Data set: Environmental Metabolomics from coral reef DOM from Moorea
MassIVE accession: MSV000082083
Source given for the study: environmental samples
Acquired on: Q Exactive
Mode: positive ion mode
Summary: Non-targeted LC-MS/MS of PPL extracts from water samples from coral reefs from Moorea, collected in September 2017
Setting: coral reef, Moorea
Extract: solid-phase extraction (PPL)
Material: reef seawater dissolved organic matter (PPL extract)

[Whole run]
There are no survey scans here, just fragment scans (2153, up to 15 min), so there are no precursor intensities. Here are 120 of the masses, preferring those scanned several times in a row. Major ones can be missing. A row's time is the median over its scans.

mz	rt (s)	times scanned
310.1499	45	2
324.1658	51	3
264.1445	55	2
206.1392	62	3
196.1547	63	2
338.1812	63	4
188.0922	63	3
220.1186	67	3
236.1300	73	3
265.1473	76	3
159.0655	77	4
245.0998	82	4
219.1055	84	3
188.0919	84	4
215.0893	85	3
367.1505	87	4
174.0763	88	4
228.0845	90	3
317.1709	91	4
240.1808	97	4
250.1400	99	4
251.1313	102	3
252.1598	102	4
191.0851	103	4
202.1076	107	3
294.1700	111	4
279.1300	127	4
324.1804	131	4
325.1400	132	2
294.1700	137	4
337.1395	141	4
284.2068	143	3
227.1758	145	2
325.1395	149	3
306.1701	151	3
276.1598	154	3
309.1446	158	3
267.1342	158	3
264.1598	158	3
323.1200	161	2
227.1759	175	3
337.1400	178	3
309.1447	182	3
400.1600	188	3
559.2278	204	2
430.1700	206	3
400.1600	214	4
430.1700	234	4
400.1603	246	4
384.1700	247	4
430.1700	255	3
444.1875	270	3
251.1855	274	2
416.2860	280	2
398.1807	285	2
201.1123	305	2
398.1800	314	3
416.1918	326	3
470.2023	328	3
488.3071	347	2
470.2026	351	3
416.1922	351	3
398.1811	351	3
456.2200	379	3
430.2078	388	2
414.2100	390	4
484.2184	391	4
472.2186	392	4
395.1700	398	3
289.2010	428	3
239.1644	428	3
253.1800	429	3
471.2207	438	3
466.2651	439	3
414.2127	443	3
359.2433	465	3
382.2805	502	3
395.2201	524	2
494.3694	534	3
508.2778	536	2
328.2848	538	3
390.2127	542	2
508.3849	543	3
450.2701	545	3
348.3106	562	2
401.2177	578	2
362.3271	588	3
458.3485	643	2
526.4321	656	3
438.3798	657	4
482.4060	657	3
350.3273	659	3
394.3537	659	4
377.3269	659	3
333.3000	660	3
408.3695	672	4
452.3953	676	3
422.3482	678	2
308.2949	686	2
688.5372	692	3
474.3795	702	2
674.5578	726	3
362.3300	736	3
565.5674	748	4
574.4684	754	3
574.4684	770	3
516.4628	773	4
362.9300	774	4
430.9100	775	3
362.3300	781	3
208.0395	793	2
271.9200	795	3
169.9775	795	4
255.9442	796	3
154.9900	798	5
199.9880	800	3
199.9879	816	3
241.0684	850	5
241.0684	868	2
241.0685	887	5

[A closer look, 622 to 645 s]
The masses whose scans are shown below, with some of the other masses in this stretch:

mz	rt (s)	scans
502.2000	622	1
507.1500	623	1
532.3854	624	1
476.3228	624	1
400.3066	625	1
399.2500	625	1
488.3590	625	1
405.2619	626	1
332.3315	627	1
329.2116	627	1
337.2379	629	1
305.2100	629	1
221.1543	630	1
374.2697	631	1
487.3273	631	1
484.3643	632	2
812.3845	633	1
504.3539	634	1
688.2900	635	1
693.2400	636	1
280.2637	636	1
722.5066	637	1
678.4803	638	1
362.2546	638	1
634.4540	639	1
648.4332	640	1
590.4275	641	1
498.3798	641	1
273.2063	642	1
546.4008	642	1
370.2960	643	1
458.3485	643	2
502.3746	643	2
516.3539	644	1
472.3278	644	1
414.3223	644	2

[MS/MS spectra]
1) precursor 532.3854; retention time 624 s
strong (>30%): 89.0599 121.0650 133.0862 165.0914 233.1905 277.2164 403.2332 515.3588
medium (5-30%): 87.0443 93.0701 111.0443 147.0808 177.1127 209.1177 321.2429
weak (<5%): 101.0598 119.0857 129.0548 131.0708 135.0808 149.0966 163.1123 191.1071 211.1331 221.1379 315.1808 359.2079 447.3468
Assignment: Likely CC(C)(C)CC(C)(C)c1ccc(OCCOCCOCCOCCOCCOCCOCCO)cc1 (C28H50O8, [M+NH4]+). Likely class: Benzene and substituted derivatives.
Candidates for C28H50O8 [M+NH4]+, with the chance of each:
  0.74 CC(C)(C)CC(C)(C)c1ccc(OCCOCCOCCOCCOCCOCCOCCO)cc1
  0.26 none of these
Peak formulas, by exact mass:
  87.0443: C4H7O2+
  93.0701: C7H9+
  111.0443: C6H7O2+
  121.0650: C8H9O+
  147.0808: C10H11O+
  149.0966: C10H13O+
  165.0914: C10H13O2+
  191.1071: C12H15O2+
  209.1177: C12H17O3+
  233.1905: C16H25O+ from *CCOc1ccc(C(C)(C)CC(C)(C)C)cc1
  277.2164: C18H29O2+ from *CCOCCOc1ccc(C(C)(C)CC(C)(C)C)cc1
  315.1808: C16H27O6+
  403.2332: C20H35O8+ from *c1ccc(OCCOCCOCCOCCOCCOCCOCCO)cc1
  515.3588: C28H51O8+ (loss of NH3)

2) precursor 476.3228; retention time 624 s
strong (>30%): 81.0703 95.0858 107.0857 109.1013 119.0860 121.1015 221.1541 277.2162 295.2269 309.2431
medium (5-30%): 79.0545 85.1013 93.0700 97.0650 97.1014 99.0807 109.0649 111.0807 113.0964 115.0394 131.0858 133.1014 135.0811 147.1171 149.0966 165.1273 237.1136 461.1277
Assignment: Tentative composition C24H46NO8+. This ion alone may not settle the call.
Peak formulas, by exact mass:
  79.0545: C6H7+
  81.0703: C6H9+
  85.1013: C6H13+
  93.0700: C7H9+
  95.0858: C7H11+
  97.0650: C6H9O+
  97.1014: C7H13+
  99.0807: C6H11O+
  107.0857: C8H11+
  109.0649: C7H9O+
  109.1013: C8H13+
  111.0807: C7H11O+
  113.0964: C7H13O+
  115.0394: C5H7O3+
  119.0860: C9H11+
  121.1015: C9H13+
  131.0858: C10H11+
  133.1014: C10H13+
  135.0811: C9H11O+
  147.1171: C11H15+
  149.0966: C10H13O+
  165.1273: C11H17O+
  221.1541: C14H21O2+
  295.2269: C18H31O3+
  309.2431: C19H33O3+

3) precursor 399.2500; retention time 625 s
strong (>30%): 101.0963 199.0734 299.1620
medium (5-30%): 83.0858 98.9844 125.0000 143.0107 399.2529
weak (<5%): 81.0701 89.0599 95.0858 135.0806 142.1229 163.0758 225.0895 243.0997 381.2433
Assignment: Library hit: Tri(butoxyethyl)phosphate; C18H39O7P; [M+H]+; C(CCC)OCCOP(=O)(OCCOCCCC)OCCOCCCC. Compound class: Organic acids and derivatives / Organic phosphoric acids and derivatives.
Peak formulas, by exact mass:
  83.0858: C6H11+
  98.9844: H4O4P+
  101.0963: C6H13O+ from *CCOCCCC
  125.0000: C2H6O4P+
  143.0107: C2H8O5P+
  199.0734: C6H16O5P+
  225.0895: C8H18O5P+
  243.0997: C8H20O6P+
  299.1620: C12H28O6P+ from *OP(=O)(OCCOCCCC)OCCOCCCC
  399.2529: C18H40O7P+ precursor

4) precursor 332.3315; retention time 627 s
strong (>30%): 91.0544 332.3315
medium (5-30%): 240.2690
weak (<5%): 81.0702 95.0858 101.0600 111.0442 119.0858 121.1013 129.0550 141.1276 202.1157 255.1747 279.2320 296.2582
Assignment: [M]+ of C23H42N: Benzyl-dimethyl-tetradecylammonium, CCCCCCCCCCCCCC[N+](C)(C)Cc1ccccc1, or an isomer much like it. Likely class: Benzene and substituted derivatives.
Peak formulas, by exact mass:
  91.0544: C7H7+
  240.2690: C16H34N+ (loss of C7H8)
  332.3315: C23H42N+ precursor

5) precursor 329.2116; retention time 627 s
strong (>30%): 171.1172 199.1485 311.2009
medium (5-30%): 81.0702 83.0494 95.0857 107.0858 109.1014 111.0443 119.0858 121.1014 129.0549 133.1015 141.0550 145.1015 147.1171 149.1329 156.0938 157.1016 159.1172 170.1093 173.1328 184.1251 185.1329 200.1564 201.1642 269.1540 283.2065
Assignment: Composition C21H29O3+; not identified further.
Peak formulas, by exact mass:
  81.0702: C6H9+
  83.0494: C5H7O+
  95.0857: C7H11+
  107.0858: C8H11+
  109.1014: C8H13+
  111.0443: C6H7O2+
  119.0858: C9H11+
  121.1014: C9H13+
  129.0549: C6H9O3+
  133.1015: C10H13+
  141.0550: C7H9O3+
  145.1015: C11H13+
  147.1171: C11H15+
  149.1329: C11H17+
  157.1016: C12H13+
  159.1172: C12H15+
  170.1093: C13H14+•
  171.1172: C13H15+
  173.1328: C13H17+
  184.1251: C14H16+•
  185.1329: C14H17+
  199.1485: C15H19+
  200.1564: C15H20+•
  201.1642: C15H21+
  269.1540: C18H21O2+ (loss of C3H8O)
  283.2065: C20H27O+ (loss of CH2O2)
  311.2009: C21H27O2+ (loss of H2O)

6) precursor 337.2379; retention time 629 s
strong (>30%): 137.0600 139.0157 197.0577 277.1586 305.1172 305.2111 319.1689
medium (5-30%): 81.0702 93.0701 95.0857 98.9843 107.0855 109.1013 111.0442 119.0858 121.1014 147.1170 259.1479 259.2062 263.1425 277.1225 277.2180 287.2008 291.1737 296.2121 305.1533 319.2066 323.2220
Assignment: Composition C20H33O4+; not identified further. A better scan would help confirm this.

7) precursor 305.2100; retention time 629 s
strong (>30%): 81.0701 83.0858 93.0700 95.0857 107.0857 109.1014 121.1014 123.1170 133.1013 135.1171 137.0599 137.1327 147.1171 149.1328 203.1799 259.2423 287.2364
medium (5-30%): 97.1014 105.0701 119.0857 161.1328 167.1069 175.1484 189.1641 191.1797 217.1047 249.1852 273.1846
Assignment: Tentative composition C19H29O3+. A better scan would help confirm this.
Peak formulas, by exact mass:
  81.0701: C6H9+
  83.0858: C6H11+
  93.0700: C7H9+
  95.0857: C7H11+
  97.1014: C7H13+
  105.0701: C8H9+
  107.0857: C8H11+
  109.1014: C8H13+
  119.0857: C9H11+
  121.1014: C9H13+
  123.1170: C9H15+
  133.1013: C10H13+
  135.1171: C10H15+
  137.0599: C8H9O2+
  137.1327: C10H17+
  147.1171: C11H15+
  149.1328: C11H17+
  161.1328: C12H17+
  167.1069: C10H15O2+
  175.1484: C13H19+
  189.1641: C14H21+
  191.1797: C14H23+
  203.1799: C15H23+
  249.1852: C16H25O2+ (loss of C3H4O)
  273.1846: C18H25O2+ (loss of CH4O)

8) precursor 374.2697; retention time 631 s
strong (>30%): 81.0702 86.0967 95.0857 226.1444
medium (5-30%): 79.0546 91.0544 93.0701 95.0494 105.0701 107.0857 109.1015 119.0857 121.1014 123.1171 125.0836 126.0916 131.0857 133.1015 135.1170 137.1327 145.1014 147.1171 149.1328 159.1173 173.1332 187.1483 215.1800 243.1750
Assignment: C23H36NO3+; most likely C23H35NO3 as [M+H]+. No structure assigned.
Peak formulas, by exact mass:
  79.0546: C6H7+
  81.0702: C6H9+
  86.0967: C5H12N+
  91.0544: C7H7+
  93.0701: C7H9+
  95.0494: C6H7O+
  95.0857: C7H11+
  105.0701: C8H9+
  107.0857: C8H11+
  109.1015: C8H13+
  119.0857: C9H11+
  121.1014: C9H13+
  123.1171: C9H15+
  126.0916: C7H12NO+
  131.0857: C10H11+
  133.1015: C10H13+
  135.1170: C10H15+
  137.1327: C10H17+
  145.1014: C11H13+
  147.1171: C11H15+
  149.1328: C11H17+
  159.1173: C12H15+
  173.1332: C13H17+
  187.1483: C14H19+
  215.1800: C16H23+
  226.1444: C12H20NO3+
  243.1750: C17H23O+

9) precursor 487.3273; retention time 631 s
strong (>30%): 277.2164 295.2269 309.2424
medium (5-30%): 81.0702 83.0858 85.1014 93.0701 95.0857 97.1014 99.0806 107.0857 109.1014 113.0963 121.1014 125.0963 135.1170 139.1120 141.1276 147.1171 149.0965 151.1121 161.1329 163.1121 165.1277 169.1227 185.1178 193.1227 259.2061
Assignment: Formula candidates: C26H47O8+ 0.86. Top candidate: [M+H]+ of C26H46O8. Assuming C26H47O8+: assigned ions: 309.2424 C19H33O3+, 295.2269 C18H31O3+, 277.2164 C18H29O2+, 259.2061 C18H27O+, 193.1227 C12H17O2+, 185.1178 C10H17O3+, 169.1227 C10H17O2+, 165.1277 C11H17O+, 163.1121 C11H15O+, 161.1329 C12H17+, 151.1121 C10H15O+, 149.0965 C10H13O+, 147.1171 C11H15+, 141.1276 C9H17O+, 139.1120 C9H15O+, 135.1170 C10H15+, 125.0963 C8H13O+, 121.1014 C9H13+, 113.0963 C7H13O+, 109.1014 C8H13+, 107.0857 C8H11+, 99.0806 C6H11O+, 97.1014 C7H13+, 95.0857 C7H11+, 93.0701 C7H9+, 85.1014 C6H13+, 83.0858 C6H11+, 81.0702 C6H9+.

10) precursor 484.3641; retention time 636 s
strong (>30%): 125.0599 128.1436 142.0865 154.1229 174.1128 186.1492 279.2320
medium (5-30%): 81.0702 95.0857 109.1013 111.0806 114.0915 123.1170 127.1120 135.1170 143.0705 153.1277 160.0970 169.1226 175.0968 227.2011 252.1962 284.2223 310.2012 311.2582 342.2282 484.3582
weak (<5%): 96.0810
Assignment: Composition C27H50NO6+; not identified further.
Peak formulas, by exact mass:
  81.0702: C6H9+
  95.0857: C7H11+
  96.0810: C6H10N+
  109.1013: C8H13+
  111.0806: C7H11O+
  114.0915: C6H12NO+
  123.1170: C9H15+
  125.0599: C7H9O2+
  127.1120: C8H15O+
  128.1436: C8H18N+
  135.1170: C10H15+
  142.0865: C7H12NO2+
  143.0705: C7H11O3+
  153.1277: C10H17O+
  154.1229: C9H16NO+
  160.0970: C7H14NO3+
  169.1226: C10H17O2+
  174.1128: C8H16NO3+
  175.0968: C8H15O4+
  186.1492: C10H20NO2+
  227.2011: C14H27O2+
  252.1962: C15H26NO2+
  279.2320: C18H31O2+
  284.2223: C16H30NO3+
  310.2012: C17H28NO4+
  311.2582: C19H35O3+
  342.2282: C18H32NO5+
  484.3582: C27H50NO6+ precursor

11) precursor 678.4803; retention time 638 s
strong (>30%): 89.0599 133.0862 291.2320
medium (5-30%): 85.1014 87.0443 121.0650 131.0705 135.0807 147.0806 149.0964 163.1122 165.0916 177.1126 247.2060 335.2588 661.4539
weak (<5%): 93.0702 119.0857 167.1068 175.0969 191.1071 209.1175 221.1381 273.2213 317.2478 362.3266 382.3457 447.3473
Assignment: [M+NH4]+ of C35H64O11; a weak lead is CCCCCCCCCc1ccc(OCCOCCOCCOCCOCCOCCOCCOCCOCCOCCO)cc1 or something close to it. Likely class: Phenol ethers.
Candidates for C35H64O11 [M+NH4]+, with the chance of each:
  0.18 CCCCCCCCCc1ccc(OCCOCCOCCOCCOCCOCCOCCOCCOCCOCCO)cc1
  0.14 CCCCCCC(C)(C)c1ccc(OCCOCCOCCOCCOCCOCCOCCOCCOCCOCCO)cc1
  0.06 CC(C)CC(C)CC(C)c1ccc(OCCOCCOCCOCCOCCOCCOCCOCCOCCOCCO)cc1
  0.62 none of these
Peak formulas, by exact mass:
  85.1014: C6H13+
  87.0443: C4H7O2+
  89.0599: C4H9O2+
  121.0650: C8H9O+
  131.0705: C6H11O3+
  133.0862: C6H13O3+
  135.0807: C9H11O+
  147.0806: C10H11O+
  149.0964: C10H13O+
  163.1122: C11H15O+
  165.0916: C10H13O2+
  175.0969: C8H15O4+
  177.1126: C8H17O4+
  209.1175: C12H17O3+
  247.2060: C17H27O+
  273.2213: C19H29O+
  291.2320: C19H31O2+
  335.2588: C21H35O3+
  661.4539: C35H65O11+ (loss of NH3)

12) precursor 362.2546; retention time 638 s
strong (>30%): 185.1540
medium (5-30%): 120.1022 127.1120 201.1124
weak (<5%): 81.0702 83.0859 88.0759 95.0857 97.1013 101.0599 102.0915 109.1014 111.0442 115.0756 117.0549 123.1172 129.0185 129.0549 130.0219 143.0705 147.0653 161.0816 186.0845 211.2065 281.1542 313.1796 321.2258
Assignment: C18H36NO6+; most likely C18H32O6 as [M+NH4]+. No structure assigned. Likely class: Fatty Acyls.
Candidates for C18H32O6 [M+NH4]+, with the chance of each:
  0.12 CCCCCCCC(=O)OCC(C)OC(=O)CCCCCC(=O)O (in silico)
  0.88 none of these
Peak formulas, by exact mass:
  109.1014: C8H13+
  111.0442: C6H7O2+
  127.1120: C8H15O+
  185.1540: C11H21O2+
  201.1124: C10H17O4+

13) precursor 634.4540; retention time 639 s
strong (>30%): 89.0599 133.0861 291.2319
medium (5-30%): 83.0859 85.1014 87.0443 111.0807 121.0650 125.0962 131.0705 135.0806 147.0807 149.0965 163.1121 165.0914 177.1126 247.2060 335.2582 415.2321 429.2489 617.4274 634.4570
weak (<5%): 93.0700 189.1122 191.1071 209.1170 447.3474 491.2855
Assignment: [M+NH4]+ of Nonoxynol-9 (C33H60O10); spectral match. CCCCCCCCCc1ccc(OCCOCCOCCOCCOCCOCCOCCOCCOCCO)cc1. (Benzenoids > Phenol ethers).
Peak formulas, by exact mass:
  85.1014: C6H13+ from *CCCCCC
  87.0443: C4H7O2+
  89.0599: C4H9O2+ from *CCOCCO
  93.0700: C7H9+
  121.0650: C8H9O+
  131.0705: C6H11O3+
  133.0861: C6H13O3+ from *CCOCCOCCO
  135.0806: C9H11O+
  147.0807: C10H11O+
  149.0965: C10H13O+
  163.1121: C11H15O+
  165.0914: C10H13O2+
  177.1126: C8H17O4+ from *CCOCCOCCOCCO
  191.1071: C12H15O2+
  209.1170: C12H17O3+
  247.2060: C17H27O+ from *CCOc1ccc(CCCCCCCCC)cc1
  291.2319: C19H31O2+ from *CCOCCOc1ccc(CCCCCCCCC)cc1
  335.2582: C21H35O3+ from *CCOCCOCCOc1ccc(CCCCCCCCC)cc1
  491.2855: C24H43O10+ from *c1ccc(OCCOCCOCCOCCOCCOCCOCCOCCOCCO)cc1
  617.4274: C33H61O10+ (loss of NH3)
  634.4570: C33H64NO10+ precursor

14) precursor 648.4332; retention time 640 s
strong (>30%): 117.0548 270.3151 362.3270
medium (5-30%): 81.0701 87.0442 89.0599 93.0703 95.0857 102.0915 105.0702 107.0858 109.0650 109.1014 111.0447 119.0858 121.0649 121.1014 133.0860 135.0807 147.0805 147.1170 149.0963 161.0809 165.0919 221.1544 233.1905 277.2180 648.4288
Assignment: Composition C33H62NO11+; not identified further.
Peak formulas, by exact mass:
  81.0701: C6H9+
  87.0442: C4H7O2+
  89.0599: C4H9O2+
  93.0703: C7H9+
  95.0857: C7H11+
  105.0702: C8H9+
  107.0858: C8H11+
  109.0650: C7H9O+
  109.1014: C8H13+
  111.0447: C6H7O2+
  117.0548: C5H9O3+
  119.0858: C9H11+
  121.0649: C8H9O+
  121.1014: C9H13+
  133.0860: C6H13O3+
  135.0807: C9H11O+
  147.0805: C10H11O+
  147.1170: C11H15+
  149.0963: C10H13O+
  161.0809: C7H13O4+
  165.0919: C10H13O2+
  221.1544: C14H21O2+
  233.1905: C16H25O+
  270.3151: C18H40N+
  362.3270: C20H44NO4+
  648.4288: C33H62NO11+ precursor

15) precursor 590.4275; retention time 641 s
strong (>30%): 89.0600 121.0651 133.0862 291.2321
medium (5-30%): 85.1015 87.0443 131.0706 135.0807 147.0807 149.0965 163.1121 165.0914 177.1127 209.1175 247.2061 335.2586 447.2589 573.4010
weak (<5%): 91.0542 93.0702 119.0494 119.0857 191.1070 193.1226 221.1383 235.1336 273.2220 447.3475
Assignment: [M+NH4]+ of C31H56O9; a weak lead is CCCCCCCCCc1ccc(OCCOCCOCCOCCOCCOCCOCCOCCO)cc1 or something close to it. Likely class: Phenol ethers.
Candidates for C31H56O9 [M+NH4]+, with the chance of each:
  0.30 CCCCCCCCCc1ccc(OCCOCCOCCOCCOCCOCCOCCOCCO)cc1
  0.20 CCCCCCC(C)(C)c1ccc(OCCOCCOCCOCCOCCOCCOCCOCCO)cc1
  0.50 none of these
Peak formulas, by exact mass:
  85.1015: C6H13+
  87.0443: C4H7O2+
  93.0702: C7H9+
  121.0651: C8H9O+
  131.0706: C6H11O3+
  135.0807: C9H11O+
  147.0807: C10H11O+
  149.0965: C10H13O+
  163.1121: C11H15O+
  165.0914: C10H13O2+
  191.1070: C12H15O2+
  209.1175: C12H17O3+
  247.2061: C17H27O+
  291.2321: C19H31O2+
  447.2589: C22H39O9+
  447.3475: C28H47O4+
  573.4010: C31H57O9+ (loss of NH3)

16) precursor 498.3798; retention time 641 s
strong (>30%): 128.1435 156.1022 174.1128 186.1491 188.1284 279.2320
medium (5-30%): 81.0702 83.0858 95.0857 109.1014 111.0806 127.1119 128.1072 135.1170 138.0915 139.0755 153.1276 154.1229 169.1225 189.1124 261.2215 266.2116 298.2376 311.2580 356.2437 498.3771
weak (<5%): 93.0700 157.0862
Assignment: C28H52NO6+; most likely C28H51NO6 as [M+H]+. No structure assigned. Likely class: Fatty Acyls.
Peak formulas, by exact mass:
  81.0702: C6H9+
  83.0858: C6H11+
  93.0700: C7H9+
  95.0857: C7H11+
  109.1014: C8H13+
  111.0806: C7H11O+
  127.1119: C8H15O+
  128.1072: C7H14NO+
  128.1435: C8H18N+
  135.1170: C10H15+
  138.0915: C8H12NO+
  139.0755: C8H11O2+
  153.1276: C10H17O+
  154.1229: C9H16NO+
  156.1022: C8H14NO2+
  157.0862: C8H13O3+
  169.1225: C10H17O2+
  174.1128: C8H16NO3+
  186.1491: C10H20NO2+
  188.1284: C9H18NO3+
  189.1124: C9H17O4+
  261.2215: C18H29O+
  266.2116: C16H28NO2+
  279.2320: C18H31O2+
  298.2376: C17H32NO3+
  311.2580: C19H35O3+
  356.2437: C19H34NO5+
  498.3771: C28H52NO6+ precursor

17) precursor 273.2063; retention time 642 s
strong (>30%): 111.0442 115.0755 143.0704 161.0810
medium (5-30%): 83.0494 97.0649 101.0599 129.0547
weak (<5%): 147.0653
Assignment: C15H29O4+; most likely C15H28O4 as [M+H]+. No structure assigned. Likely class: Fatty Acyls.
Peak formulas, by exact mass:
  83.0494: C5H7O+
  97.0649: C6H9O+
  101.0599: C5H9O2+
  111.0442: C6H7O2+
  115.0755: C6H11O2+
  129.0547: C6H9O3+
  143.0704: C7H11O3+
  147.0653: C6H11O4+
  161.0810: C7H13O4+

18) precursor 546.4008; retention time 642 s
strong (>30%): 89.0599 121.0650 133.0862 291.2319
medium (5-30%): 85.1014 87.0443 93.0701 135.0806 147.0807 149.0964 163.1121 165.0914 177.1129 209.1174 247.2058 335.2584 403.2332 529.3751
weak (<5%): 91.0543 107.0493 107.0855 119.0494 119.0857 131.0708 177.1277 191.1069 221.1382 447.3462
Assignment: [M+NH4]+ of C29H52O8; a weak lead is CCCCCCCCCc1ccc(OCCOCCOCCOCCOCCOCCOCCO)cc1 or something close to it. Likely class: Benzene and substituted derivatives.
Candidates for C29H52O8 [M+NH4]+, with the chance of each:
  0.22 CCCCCCCCCc1ccc(OCCOCCOCCOCCOCCOCCOCCO)cc1
  0.18 CCCCCCC(C)(C)c1ccc(OCCOCCOCCOCCOCCOCCOCCO)cc1
  0.60 none of these
Peak formulas, by exact mass:
  85.1014: C6H13+
  87.0443: C4H7O2+
  93.0701: C7H9+
  119.0494: C8H7O+
  121.0650: C8H9O+
  135.0806: C9H11O+
  147.0807: C10H11O+
  149.0964: C10H13O+
  163.1121: C11H15O+
  165.0914: C10H13O2+
  209.1174: C12H17O3+
  247.2058: C17H27O+
  291.2319: C19H31O2+
  403.2332: C20H35O8+
  529.3751: C29H53O8+ (loss of NH3)

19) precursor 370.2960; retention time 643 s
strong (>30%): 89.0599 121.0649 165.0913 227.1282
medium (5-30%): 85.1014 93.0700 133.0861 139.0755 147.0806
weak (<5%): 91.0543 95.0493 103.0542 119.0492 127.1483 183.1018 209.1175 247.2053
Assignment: C21H40NO4+; most likely C21H36O4 as [M+NH4]+. No structure assigned. Likely class: Phenol ethers.
Candidates for C21H36O4 [M+NH4]+, with the chance of each:
  0.29 CCCCCCC(C)(C)c1ccc(OCCOCCOCCO)cc1
  0.71 none of these
Peak formulas, by exact mass:
  85.1014: C6H13+
  93.0700: C7H9+
  121.0649: C8H9O+
  139.0755: C8H11O2+
  147.0806: C10H11O+
  165.0913: C10H13O2+
  227.1282: C12H19O4+

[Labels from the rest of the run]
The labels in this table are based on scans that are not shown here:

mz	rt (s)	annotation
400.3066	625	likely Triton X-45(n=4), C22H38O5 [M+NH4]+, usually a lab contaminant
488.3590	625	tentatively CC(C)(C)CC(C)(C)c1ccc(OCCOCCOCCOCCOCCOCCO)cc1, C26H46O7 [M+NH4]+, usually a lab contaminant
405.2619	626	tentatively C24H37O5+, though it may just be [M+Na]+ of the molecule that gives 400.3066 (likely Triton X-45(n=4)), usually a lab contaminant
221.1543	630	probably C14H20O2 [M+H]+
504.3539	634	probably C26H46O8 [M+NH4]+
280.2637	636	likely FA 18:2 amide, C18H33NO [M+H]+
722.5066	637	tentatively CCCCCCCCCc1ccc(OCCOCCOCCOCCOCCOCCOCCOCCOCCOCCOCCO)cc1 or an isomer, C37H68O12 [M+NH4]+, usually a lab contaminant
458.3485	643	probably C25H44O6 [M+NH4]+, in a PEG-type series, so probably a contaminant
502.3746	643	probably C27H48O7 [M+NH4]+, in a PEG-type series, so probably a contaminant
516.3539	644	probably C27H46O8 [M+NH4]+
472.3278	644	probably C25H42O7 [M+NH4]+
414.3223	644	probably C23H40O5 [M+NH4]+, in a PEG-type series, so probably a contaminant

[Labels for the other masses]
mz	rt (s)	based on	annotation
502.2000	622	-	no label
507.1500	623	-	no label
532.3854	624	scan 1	likely CC(C)(C)CC(C)(C)c1ccc(OCCOCCOCCOCCOCCOCCOCCO)cc1, C28H50O8 [M+NH4]+, usually a lab contaminant
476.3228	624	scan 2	tentatively C24H46NO8+
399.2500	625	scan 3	putatively Tri(butoxyethyl)phosphate, C18H39O7P [M+H]+, usually a lab contaminant
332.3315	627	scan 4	Benzyl-dimethyl-tetradecylammonium or an isomer, C23H42N [M]+, usually a lab contaminant
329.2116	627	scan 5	C21H29O3+
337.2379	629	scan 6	probably C20H33O4+
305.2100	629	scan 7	tentatively C19H29O3+
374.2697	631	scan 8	probably C23H35NO3 [M+H]+
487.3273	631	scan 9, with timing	probably [M+H]+ of the molecule that gives 504.3539 (C26H46O8)
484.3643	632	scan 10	C27H50NO6+
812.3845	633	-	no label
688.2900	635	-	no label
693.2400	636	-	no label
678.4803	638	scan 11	tentatively CCCCCCCCCc1ccc(OCCOCCOCCOCCOCCOCCOCCOCCOCCOCCO)cc1 or an isomer, C35H64O11 [M+NH4]+, usually a lab contaminant
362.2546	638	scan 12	probably C18H32O6 [M+NH4]+
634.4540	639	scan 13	putatively Nonoxynol-9, C33H60O10 [M+NH4]+, usually a lab contaminant
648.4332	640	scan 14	C33H62NO11+
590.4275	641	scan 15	tentatively CCCCCCCCCc1ccc(OCCOCCOCCOCCOCCOCCOCCOCCO)cc1 or an isomer, C31H56O9 [M+NH4]+, usually a lab contaminant
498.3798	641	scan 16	probably C28H51NO6 [M+H]+
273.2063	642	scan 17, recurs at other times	probably C15H28O4 [M+H]+ (perhaps background, or a peak's tail)
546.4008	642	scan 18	tentatively CCCCCCCCCc1ccc(OCCOCCOCCOCCOCCOCCOCCO)cc1 or an isomer, C29H52O8 [M+NH4]+, usually a lab contaminant
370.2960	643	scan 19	probably C21H36O4 [M+NH4]+, in a PEG-type series, so probably a contaminant

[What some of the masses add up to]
- At 634 s, 2 masses probably come from one molecule, C26H46O8: 504.3539 [M+NH4]+ and 487.3273 [M+H]+.